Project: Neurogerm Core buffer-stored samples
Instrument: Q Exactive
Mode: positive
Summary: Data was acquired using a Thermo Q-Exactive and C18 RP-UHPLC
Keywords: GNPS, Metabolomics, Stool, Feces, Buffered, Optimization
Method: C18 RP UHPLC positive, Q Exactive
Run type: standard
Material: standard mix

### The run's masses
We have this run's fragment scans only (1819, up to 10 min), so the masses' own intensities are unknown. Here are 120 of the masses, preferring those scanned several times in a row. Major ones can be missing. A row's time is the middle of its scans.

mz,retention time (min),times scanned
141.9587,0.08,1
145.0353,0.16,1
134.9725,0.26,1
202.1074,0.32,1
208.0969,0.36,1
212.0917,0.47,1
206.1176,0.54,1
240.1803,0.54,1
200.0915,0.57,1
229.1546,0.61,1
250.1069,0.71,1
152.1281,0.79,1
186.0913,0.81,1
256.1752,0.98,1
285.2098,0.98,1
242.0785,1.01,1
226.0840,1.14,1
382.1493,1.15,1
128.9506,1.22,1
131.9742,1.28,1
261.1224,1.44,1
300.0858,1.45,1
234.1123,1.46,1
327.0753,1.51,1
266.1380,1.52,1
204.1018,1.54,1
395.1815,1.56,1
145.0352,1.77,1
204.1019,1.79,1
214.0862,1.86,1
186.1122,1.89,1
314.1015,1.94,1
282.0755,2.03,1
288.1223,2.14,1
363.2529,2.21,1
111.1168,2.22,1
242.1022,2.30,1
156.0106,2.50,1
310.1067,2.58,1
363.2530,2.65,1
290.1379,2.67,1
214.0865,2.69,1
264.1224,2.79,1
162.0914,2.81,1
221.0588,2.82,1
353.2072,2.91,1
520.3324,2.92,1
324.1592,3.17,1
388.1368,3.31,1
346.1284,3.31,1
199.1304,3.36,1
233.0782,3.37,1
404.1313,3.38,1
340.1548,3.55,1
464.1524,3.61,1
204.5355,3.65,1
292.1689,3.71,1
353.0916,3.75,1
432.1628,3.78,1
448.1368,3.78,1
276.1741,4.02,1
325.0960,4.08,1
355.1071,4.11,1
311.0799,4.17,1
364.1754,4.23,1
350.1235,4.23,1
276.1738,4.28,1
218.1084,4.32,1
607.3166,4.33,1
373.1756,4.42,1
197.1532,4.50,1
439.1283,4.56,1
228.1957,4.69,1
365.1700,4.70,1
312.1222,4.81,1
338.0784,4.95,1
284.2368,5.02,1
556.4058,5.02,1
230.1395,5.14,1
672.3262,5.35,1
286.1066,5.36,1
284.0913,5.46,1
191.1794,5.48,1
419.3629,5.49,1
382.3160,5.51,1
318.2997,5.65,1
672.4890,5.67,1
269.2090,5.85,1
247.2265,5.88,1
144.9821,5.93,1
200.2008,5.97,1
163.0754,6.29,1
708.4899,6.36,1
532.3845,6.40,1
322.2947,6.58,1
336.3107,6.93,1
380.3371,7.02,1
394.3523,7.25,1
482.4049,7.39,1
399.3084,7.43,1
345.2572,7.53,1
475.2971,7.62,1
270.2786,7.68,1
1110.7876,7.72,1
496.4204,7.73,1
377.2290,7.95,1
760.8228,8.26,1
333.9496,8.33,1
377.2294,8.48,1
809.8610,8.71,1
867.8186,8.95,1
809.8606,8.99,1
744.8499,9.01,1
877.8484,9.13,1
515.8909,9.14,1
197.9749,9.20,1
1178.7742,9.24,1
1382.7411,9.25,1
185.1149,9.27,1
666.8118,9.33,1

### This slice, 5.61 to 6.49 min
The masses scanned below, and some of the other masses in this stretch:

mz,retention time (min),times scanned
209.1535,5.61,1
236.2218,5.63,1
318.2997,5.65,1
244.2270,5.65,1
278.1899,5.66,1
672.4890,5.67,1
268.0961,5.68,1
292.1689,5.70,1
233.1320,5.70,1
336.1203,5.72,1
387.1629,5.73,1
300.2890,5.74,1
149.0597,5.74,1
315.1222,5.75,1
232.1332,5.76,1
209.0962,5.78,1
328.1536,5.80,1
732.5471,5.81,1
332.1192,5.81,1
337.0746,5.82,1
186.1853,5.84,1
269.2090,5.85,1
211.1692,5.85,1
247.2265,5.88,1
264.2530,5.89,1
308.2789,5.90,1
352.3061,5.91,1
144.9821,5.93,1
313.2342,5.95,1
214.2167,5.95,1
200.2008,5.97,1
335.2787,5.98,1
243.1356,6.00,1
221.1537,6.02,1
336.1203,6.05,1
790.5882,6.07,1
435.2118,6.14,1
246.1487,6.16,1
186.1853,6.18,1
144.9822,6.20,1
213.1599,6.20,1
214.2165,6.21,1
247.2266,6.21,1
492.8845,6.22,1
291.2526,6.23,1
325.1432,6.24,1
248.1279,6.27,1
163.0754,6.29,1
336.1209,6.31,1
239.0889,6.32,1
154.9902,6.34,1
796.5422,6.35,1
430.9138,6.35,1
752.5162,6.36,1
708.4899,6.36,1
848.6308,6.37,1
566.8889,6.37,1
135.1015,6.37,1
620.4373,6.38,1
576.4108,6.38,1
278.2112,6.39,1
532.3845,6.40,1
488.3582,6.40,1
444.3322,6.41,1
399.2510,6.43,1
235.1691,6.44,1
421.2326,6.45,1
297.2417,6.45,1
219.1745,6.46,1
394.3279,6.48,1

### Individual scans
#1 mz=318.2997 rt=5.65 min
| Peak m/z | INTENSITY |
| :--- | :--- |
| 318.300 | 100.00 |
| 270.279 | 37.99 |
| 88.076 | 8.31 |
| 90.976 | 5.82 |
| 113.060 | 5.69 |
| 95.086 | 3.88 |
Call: C18H40NO3+; most likely C18H39NO3 as [M+H]+. No structure assigned. (p = 0.78)

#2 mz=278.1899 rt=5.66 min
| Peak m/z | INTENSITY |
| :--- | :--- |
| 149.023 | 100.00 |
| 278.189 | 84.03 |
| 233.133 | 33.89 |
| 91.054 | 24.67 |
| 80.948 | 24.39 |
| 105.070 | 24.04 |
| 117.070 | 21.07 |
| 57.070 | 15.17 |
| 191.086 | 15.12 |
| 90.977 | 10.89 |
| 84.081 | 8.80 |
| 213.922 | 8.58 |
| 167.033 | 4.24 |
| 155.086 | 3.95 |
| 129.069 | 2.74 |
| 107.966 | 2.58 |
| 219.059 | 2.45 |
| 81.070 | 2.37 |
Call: Precursor loses C2H7N to 233.133. Assigned ions: 233.133 C18H17+, 191.086 C15H11+, 117.070 C9H9+, 105.070 C8H9+, 91.054 C7H7+, 57.070 C4H9+. The ion is C20H24N+.

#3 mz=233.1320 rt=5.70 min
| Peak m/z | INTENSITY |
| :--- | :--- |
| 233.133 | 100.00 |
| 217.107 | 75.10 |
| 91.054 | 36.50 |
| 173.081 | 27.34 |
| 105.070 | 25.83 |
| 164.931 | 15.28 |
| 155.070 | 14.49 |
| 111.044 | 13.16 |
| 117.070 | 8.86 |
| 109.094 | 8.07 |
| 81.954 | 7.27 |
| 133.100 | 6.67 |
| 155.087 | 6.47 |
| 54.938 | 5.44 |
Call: Ion formula probably C18H17+.

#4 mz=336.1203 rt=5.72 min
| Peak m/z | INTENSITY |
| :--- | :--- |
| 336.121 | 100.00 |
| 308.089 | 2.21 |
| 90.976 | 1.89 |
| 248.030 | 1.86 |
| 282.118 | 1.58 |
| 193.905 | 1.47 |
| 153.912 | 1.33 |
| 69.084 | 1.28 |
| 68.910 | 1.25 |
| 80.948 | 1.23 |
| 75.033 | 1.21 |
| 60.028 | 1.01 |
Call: Precursor loses C2H4 to 308.089. Ion formula probably C18H19NNaO4+.

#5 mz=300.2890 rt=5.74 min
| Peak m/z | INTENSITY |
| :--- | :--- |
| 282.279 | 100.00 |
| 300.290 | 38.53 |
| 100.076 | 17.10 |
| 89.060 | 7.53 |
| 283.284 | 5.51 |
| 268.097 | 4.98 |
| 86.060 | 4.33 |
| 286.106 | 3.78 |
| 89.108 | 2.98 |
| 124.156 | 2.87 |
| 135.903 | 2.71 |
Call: Precursor loses H2O to 282.279. Tentatively the lipid SPB 18:1;O2 (C18H37NO2, [M+H]+). (p = 0.58)

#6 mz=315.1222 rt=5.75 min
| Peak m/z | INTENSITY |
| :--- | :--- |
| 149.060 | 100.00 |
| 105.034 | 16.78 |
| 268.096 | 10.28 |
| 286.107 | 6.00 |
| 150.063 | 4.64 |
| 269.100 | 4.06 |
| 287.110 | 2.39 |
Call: [M+H]+ of C18H18O5, probably Diethylene glycol dibenzoate, O=C(OCCOCCOC(=O)c1ccccc1)c1ccccc1. (p = 0.83).
Candidates for C18H18O5 [M+H]+, with the chance of each: Diethylene glycol dibenzoate, O=C(OCCOCCOC(=O)c1ccccc1)c1ccccc1 0.83; not listed 0.17

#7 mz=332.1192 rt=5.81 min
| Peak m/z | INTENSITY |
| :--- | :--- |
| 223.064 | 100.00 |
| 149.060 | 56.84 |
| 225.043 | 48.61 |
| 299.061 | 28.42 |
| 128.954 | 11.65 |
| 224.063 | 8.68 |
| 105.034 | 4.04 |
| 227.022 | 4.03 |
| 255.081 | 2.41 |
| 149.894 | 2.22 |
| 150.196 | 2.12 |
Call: Likely siloxane background ion. (p = 0.95)

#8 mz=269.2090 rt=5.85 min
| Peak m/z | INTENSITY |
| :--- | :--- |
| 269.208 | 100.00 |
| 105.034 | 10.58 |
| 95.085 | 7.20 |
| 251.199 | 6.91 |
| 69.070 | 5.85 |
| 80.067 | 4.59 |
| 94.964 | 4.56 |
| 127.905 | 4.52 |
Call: Precursor loses H2O to 251.199. The ion is C14H30NaO3+. This ion alone may not settle the call.

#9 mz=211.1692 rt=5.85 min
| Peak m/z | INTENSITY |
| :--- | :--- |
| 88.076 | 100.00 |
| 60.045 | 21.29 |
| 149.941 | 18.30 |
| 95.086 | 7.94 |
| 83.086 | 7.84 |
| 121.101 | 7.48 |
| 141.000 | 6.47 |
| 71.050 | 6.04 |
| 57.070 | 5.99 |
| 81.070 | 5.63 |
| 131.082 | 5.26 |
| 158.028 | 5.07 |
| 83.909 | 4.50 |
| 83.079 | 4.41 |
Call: By mass alone: 121.101 C9H13+, 95.086 C7H11+, 83.086 C6H11+, 71.050 C4H7O+, 57.070 C4H9+.

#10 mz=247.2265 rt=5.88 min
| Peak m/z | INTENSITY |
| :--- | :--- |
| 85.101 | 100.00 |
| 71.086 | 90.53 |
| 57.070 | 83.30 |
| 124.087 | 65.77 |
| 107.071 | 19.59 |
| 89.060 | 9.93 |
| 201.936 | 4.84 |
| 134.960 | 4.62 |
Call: Fragment formulas: 85.101 C6H13+, 71.086 C5H11+, 57.070 C4H9+. Tentatively 2-(2-decoxyethoxy)ethanol, CCCCCCCCCCOCCOCCO or a related isomer (C14H30O3, [M+H]+). (p = 0.56)

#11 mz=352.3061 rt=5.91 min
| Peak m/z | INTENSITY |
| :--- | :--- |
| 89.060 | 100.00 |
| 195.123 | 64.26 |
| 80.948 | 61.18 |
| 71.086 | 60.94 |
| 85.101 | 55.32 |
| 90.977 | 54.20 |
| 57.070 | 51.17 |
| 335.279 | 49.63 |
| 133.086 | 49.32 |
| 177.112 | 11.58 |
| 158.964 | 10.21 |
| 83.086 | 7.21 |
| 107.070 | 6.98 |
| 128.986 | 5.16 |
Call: Precursor loses NH3 to 335.279. Fragments: 195.123 C8H19O5+, 85.101 C6H13+, 71.086 C5H11+. Tentatively 2-[2-[2-(2-decoxyethoxy)ethoxy]ethoxy]ethanol, CCCCCCCCCCOCCOCCOCCOCCO or a related isomer (C18H38O5, [M+NH4]+). (p = 0.62) Likely class: Organooxygen compounds.

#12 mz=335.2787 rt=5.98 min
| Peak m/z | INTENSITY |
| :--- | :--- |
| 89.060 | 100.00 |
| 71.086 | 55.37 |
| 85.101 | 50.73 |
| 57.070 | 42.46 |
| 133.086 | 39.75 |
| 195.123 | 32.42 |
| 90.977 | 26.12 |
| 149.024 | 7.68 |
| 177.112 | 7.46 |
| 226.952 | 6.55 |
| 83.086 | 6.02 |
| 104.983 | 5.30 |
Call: Elutes with scan 11, and together they fit one molecule, C18H38O5, as [M+NH4]+ there and [M+H]+ here. Peaks explained: 85.101 C6H13+, 71.086 C5H11+, 57.070 C4H9+. Tentatively 2-[2-[2-(2-decoxyethoxy)ethoxy]ethoxy]ethanol, CCCCCCCCCCOCCOCCOCCOCCO or a related isomer (C18H38O5, [M+H]+). (p = 0.68) Likely class: Organooxygen compounds.

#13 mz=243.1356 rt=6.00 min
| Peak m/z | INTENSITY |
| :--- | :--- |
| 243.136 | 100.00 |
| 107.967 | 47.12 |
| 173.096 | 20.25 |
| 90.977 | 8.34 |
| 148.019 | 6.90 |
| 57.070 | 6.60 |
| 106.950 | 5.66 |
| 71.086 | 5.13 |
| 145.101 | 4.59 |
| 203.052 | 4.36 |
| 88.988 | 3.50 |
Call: The ion is C14H20NaO2+. This ion alone may not settle the call.

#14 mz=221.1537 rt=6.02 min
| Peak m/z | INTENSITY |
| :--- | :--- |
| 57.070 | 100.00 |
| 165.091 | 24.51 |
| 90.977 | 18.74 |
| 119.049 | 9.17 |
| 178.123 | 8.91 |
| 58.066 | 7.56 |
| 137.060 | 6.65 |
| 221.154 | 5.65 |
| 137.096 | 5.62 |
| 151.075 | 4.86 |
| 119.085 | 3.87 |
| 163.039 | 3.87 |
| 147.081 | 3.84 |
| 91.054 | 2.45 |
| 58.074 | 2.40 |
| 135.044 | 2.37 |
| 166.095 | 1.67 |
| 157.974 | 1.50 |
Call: Precursor loses C4H8 to 165.091. Fragment formulas: 165.091 C10H13O2+, 119.049 C8H7O+, 57.070 C4H9+. [M+H]+ of C14H20O2, probably 2,6-Di-tert-butyl-1,4-benzoquinone, CC(C)(C)C1=CC(=O)C=C(C(C)(C)C)C1=O. (p = 0.83).
Candidates for C14H20O2 [M+H]+, with the chance of each: 2,6-Di-tert-butyl-1,4-benzoquinone, CC(C)(C)C1=CC(=O)C=C(C(C)(C)C)C1=O 0.83; CC(C)(C)C1=CC(=O)C(C(C)(C)C)=CC1=O 0.07; not listed 0.10

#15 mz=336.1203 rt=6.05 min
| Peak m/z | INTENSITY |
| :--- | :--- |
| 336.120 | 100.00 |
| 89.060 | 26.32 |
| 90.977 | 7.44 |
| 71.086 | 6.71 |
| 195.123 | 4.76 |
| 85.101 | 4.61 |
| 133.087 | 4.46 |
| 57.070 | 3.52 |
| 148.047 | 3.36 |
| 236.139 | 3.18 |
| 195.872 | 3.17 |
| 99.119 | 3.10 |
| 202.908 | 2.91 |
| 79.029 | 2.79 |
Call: [M+Na]+ of C18H19NO4, probably Coumarin 314, CCOC(=O)c1cc2cc3c4c(c2oc1=O)CCCN4CCC3. (p = 0.89) Likely class: Coumarins and derivatives. This ion alone may not settle the call.

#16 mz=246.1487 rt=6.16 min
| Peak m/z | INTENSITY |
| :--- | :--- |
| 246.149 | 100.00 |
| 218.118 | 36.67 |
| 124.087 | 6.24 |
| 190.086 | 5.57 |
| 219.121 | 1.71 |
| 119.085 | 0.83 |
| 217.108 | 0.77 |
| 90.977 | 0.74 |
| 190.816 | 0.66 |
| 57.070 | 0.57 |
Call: Precursor loses C2H4 to 218.118, C4H8 to 190.086. Ion formula probably C15H20NO2+. (p = 0.80)

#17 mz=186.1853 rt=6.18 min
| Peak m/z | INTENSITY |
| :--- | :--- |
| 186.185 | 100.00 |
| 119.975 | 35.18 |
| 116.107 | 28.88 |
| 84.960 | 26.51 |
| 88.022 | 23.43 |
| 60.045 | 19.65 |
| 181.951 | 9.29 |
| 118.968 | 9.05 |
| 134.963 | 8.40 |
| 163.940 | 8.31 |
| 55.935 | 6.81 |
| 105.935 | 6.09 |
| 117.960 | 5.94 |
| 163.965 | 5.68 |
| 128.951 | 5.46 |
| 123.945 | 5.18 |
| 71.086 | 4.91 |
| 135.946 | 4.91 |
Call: C11H24NO+; most likely C11H23NO as [M+H]+. No structure assigned.

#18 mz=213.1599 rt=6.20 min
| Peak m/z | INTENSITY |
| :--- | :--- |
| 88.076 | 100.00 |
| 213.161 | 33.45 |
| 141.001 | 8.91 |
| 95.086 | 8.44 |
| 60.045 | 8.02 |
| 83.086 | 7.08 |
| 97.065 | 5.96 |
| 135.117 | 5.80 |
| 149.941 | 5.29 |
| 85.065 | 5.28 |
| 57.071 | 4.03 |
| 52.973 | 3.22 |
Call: Assigned product ions: 95.086 C7H11+, 88.076 C4H10NO+, 60.045 C2H6NO+. C11H21N2O2+; most likely C11H20N2O2 as [M+H]+. No structure assigned. (p = 0.75)

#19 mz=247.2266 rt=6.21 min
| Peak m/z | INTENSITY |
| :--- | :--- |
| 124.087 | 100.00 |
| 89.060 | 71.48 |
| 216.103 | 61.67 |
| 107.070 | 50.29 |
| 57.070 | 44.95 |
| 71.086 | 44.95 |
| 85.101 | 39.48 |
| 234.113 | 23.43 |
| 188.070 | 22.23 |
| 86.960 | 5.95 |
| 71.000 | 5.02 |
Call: The ion is C14H31O3+. (p = 0.99)

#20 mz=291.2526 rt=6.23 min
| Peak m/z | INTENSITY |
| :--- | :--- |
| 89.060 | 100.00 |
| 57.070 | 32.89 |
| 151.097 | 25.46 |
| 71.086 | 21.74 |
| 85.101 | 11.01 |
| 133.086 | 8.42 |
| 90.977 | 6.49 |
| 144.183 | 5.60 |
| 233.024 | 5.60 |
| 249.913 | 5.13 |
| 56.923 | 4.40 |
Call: Peaks explained: 151.097 C6H15O4+, 71.086 C5H11+, 57.070 C4H9+. [M+H]+ of C16H34O4; probably 2-[2-(2-decoxyethoxy)ethoxy]ethanol, CCCCCCCCCCOCCOCCOCCO or a near isomer. (p = 0.73) Likely class: Organooxygen compounds.

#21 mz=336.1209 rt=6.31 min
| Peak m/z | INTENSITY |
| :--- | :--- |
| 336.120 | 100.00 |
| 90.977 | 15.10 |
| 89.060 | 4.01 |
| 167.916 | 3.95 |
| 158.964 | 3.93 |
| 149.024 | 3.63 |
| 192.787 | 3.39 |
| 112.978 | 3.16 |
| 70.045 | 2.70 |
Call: The ion is C18H19NNaO4+. This ion alone may not settle the call.

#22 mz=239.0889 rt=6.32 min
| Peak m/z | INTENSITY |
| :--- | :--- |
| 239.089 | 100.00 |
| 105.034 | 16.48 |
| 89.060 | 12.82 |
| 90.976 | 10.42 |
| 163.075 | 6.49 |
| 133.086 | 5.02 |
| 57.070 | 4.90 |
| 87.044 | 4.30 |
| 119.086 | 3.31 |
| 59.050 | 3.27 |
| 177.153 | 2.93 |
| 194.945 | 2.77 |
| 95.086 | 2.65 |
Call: [M+Na]+ of C10H16O5; best candidate, uncertain: Lactone G (AA-DEG), O=C1CCCCC(=O)OCCOCCO1. This ion alone may not settle the call. (p = 0.55)

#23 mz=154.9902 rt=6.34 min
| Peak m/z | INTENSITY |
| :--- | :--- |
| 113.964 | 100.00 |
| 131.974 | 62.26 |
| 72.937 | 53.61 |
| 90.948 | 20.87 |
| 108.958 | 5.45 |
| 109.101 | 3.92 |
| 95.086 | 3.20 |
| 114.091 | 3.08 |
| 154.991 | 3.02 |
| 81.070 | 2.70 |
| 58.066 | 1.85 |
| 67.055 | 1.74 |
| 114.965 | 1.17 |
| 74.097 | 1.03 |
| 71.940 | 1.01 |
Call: Likely inorganic or metal-containing ion. (p = 0.80)

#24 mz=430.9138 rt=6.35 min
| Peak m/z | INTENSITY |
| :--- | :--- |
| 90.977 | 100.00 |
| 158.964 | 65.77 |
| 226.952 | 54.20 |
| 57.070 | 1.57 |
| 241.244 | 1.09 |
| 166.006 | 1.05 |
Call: Likely salt cluster ion. (p = 0.80)

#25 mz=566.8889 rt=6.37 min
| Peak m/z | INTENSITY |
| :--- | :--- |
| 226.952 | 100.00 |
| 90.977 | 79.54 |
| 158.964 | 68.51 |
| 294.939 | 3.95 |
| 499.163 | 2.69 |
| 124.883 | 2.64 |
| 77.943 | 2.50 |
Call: Likely salt cluster ion. (p = 0.80)

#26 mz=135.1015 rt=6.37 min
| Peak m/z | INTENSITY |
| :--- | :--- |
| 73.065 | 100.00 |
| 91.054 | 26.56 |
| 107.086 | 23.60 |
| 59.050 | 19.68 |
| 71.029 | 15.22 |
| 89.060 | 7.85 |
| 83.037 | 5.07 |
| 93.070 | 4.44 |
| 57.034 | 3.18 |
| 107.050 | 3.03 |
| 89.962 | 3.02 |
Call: Ion formula probably C6H15O3+. This spectrum alone may not be enough to confirm it. (p = 0.82).
Candidates for C6H14O3 [M+H]+, with the chance of each: 2-(2-Ethoxyethoxy)ethanol, CCOCCOCCO 0.25; Diglyme, COCCOCCOC 0.04; not listed 0.71

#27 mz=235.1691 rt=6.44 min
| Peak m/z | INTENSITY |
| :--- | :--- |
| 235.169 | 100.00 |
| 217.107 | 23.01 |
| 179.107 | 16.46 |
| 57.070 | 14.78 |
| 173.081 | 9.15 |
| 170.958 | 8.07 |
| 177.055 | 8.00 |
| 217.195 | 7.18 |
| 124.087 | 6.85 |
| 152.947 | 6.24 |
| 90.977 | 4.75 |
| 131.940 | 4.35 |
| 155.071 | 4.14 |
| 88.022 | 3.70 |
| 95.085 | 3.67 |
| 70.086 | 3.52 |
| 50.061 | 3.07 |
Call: Precursor loses C4H8 to 179.107. The ion is C15H23O2+.

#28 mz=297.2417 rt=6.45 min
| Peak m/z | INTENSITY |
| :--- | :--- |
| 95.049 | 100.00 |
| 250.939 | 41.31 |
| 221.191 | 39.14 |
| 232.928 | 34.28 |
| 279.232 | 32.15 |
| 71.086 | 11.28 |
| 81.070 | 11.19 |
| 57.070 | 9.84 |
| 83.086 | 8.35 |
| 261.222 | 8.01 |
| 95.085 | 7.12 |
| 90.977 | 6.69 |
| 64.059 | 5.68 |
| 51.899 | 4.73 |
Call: Precursor loses H2O to 279.232. Assigned product ions: 221.191 C15H25O+, 95.049 C6H7O+. C18H33O3+; most likely C18H32O3 as [M+H]+. No structure assigned. (p = 0.87)

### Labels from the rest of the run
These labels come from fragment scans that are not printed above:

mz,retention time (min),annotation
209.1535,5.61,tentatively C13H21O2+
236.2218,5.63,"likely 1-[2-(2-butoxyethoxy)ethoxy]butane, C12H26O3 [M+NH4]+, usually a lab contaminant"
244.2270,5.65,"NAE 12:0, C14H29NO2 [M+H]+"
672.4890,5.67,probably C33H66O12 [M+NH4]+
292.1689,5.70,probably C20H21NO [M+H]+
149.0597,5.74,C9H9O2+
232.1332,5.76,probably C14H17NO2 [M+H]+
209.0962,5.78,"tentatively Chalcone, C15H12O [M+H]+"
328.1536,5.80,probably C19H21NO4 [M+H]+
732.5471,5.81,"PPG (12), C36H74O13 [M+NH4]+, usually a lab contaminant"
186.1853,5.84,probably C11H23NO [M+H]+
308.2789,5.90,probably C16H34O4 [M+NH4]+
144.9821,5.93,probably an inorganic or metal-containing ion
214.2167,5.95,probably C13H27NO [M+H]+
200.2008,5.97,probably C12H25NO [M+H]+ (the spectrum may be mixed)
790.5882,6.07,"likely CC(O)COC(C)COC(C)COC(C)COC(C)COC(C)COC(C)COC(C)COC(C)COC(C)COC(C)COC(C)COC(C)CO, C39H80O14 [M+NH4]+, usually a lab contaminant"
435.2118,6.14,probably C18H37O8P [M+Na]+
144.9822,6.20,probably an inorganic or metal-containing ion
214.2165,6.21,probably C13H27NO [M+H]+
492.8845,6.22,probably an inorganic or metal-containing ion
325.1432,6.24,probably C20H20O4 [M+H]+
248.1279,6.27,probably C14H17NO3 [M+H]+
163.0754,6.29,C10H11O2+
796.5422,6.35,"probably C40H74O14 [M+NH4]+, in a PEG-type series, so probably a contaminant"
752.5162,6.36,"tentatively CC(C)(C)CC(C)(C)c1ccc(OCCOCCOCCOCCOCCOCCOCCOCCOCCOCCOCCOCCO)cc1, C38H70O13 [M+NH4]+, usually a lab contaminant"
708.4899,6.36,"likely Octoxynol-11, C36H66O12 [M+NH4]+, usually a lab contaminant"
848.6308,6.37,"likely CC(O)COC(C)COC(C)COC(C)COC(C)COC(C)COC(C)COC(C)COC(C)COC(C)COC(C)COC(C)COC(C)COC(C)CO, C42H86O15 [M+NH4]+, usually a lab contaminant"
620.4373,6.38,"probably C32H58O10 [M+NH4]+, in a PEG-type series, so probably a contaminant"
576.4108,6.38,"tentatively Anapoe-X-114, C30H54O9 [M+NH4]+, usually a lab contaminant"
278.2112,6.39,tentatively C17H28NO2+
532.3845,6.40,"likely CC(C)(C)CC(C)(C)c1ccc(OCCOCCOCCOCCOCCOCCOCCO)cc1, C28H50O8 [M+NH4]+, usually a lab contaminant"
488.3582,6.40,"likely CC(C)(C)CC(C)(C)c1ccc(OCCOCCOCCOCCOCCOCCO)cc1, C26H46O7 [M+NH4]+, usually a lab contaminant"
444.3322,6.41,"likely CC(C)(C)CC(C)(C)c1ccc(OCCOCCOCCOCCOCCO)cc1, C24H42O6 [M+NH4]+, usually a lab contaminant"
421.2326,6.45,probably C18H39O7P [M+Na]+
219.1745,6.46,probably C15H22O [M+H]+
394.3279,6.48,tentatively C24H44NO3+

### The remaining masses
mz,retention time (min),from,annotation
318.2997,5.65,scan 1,probably C18H39NO3 [M+H]+
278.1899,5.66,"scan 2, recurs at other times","probably C20H24N+ (perhaps background, or a peak's tail)"
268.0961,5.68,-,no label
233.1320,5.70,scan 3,tentatively C18H17+
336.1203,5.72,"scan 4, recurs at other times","tentatively C18H19NNaO4+ (perhaps background, or a peak's tail)"
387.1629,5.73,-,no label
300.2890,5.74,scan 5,"tentatively SPB 18:1;O2, C18H37NO2 [M+H]+"
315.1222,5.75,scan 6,"likely Diethylene glycol dibenzoate, C18H18O5 [M+H]+, usually a lab contaminant"
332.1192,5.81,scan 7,probably a siloxane background ion
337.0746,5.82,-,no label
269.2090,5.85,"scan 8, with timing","probably [M+Na]+ of the molecule that gives 247.2265 (tentatively 2-(2-decoxyethoxy)ethanol or an isomer), usually a lab contaminant"
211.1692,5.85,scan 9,no label
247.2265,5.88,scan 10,"tentatively 2-(2-decoxyethoxy)ethanol or an isomer, C14H30O3 [M+H]+, usually a lab contaminant"
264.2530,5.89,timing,"probably [M+NH4]+ of the molecule that gives 247.2265 (tentatively 2-(2-decoxyethoxy)ethanol or an isomer), usually a lab contaminant"
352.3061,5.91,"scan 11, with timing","probably [M+NH4]+ of the molecule that gives 335.2787 (C18H38O5), usually a lab contaminant"
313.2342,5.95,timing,probably [M+Na]+ of the molecule that gives 308.2789 (C16H34O4)
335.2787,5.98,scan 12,"tentatively 2-[2-[2-(2-decoxyethoxy)ethoxy]ethoxy]ethanol or an isomer, C18H38O5 [M+H]+, usually a lab contaminant"
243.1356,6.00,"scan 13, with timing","probably [M+Na]+ of the molecule that gives 221.1537 (likely 2,6-Di-tert-butyl-1,4-benzoquinone), usually a lab contaminant"
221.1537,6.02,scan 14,"likely 2,6-Di-tert-butyl-1,4-benzoquinone, C14H20O2 [M+H]+, usually a lab contaminant"
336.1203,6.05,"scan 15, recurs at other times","likely Coumarin 314, C18H19NO4 [M+Na]+, usually a lab contaminant (perhaps background, or a peak's tail)"
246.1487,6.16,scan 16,tentatively C15H20NO2+
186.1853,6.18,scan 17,probably C11H23NO [M+H]+
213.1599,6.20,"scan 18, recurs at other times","probably C11H20N2O2 [M+H]+ (perhaps background, or a peak's tail)"
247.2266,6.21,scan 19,C14H31O3+
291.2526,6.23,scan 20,"likely 2-[2-(2-decoxyethoxy)ethoxy]ethanol or an isomer, C16H34O4 [M+H]+, usually a lab contaminant"
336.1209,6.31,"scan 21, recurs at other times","probably C18H19NNaO4+ (perhaps background, or a peak's tail)"
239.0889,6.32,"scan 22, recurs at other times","tentatively Lactone G (AA-DEG), C10H16O5 [M+Na]+, usually a lab contaminant (perhaps background, or a peak's tail)"
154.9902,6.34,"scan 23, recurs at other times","probably an inorganic or metal-containing ion (perhaps background, or a peak's tail)"
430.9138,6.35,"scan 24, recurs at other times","probably a salt cluster ion (perhaps background, or a peak's tail)"
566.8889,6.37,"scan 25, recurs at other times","probably a salt cluster ion (perhaps background, or a peak's tail)"
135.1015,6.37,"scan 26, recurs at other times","tentatively C6H15O3+ (perhaps background, or a peak's tail)"
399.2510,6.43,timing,probably [M+H]+ of the molecule that gives 421.2326 (C18H39O7P)
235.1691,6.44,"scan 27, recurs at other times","probably C15H23O2+ (perhaps background, or a peak's tail)"
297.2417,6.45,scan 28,probably C18H32O3 [M+H]+

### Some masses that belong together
- At 5.88 min, 3 masses probably come from one molecule, tentatively 2-(2-decoxyethoxy)ethanol or an isomer (C14H30O3), usually a lab contaminant: 247.2265 [M+H]+, 269.2090 [M+Na]+ and 264.2530 [M+NH4]+.
- At 5.90 min, 2 masses probably come from one molecule, C16H34O4: 308.2789 [M+NH4]+ and 313.2342 [M+Na]+.
- At 5.98 min, 2 masses probably come from one molecule, tentatively 2-[2-[2-(2-decoxyethoxy)ethoxy]ethoxy]ethanol or an isomer (C18H38O5), usually a lab contaminant: 335.2787 [M+H]+ and 352.3061 [M+NH4]+.
- At 6.02 min, 2 masses probably come from one molecule, likely 2,6-Di-tert-butyl-1,4-benzoquinone (C14H20O2), usually a lab contaminant: 221.1537 [M+H]+ and 243.1356 [M+Na]+.
- At 6.45 min, 2 masses probably come from one molecule, C18H39O7P: 421.2326 [M+Na]+ and 399.2510 [M+H]+.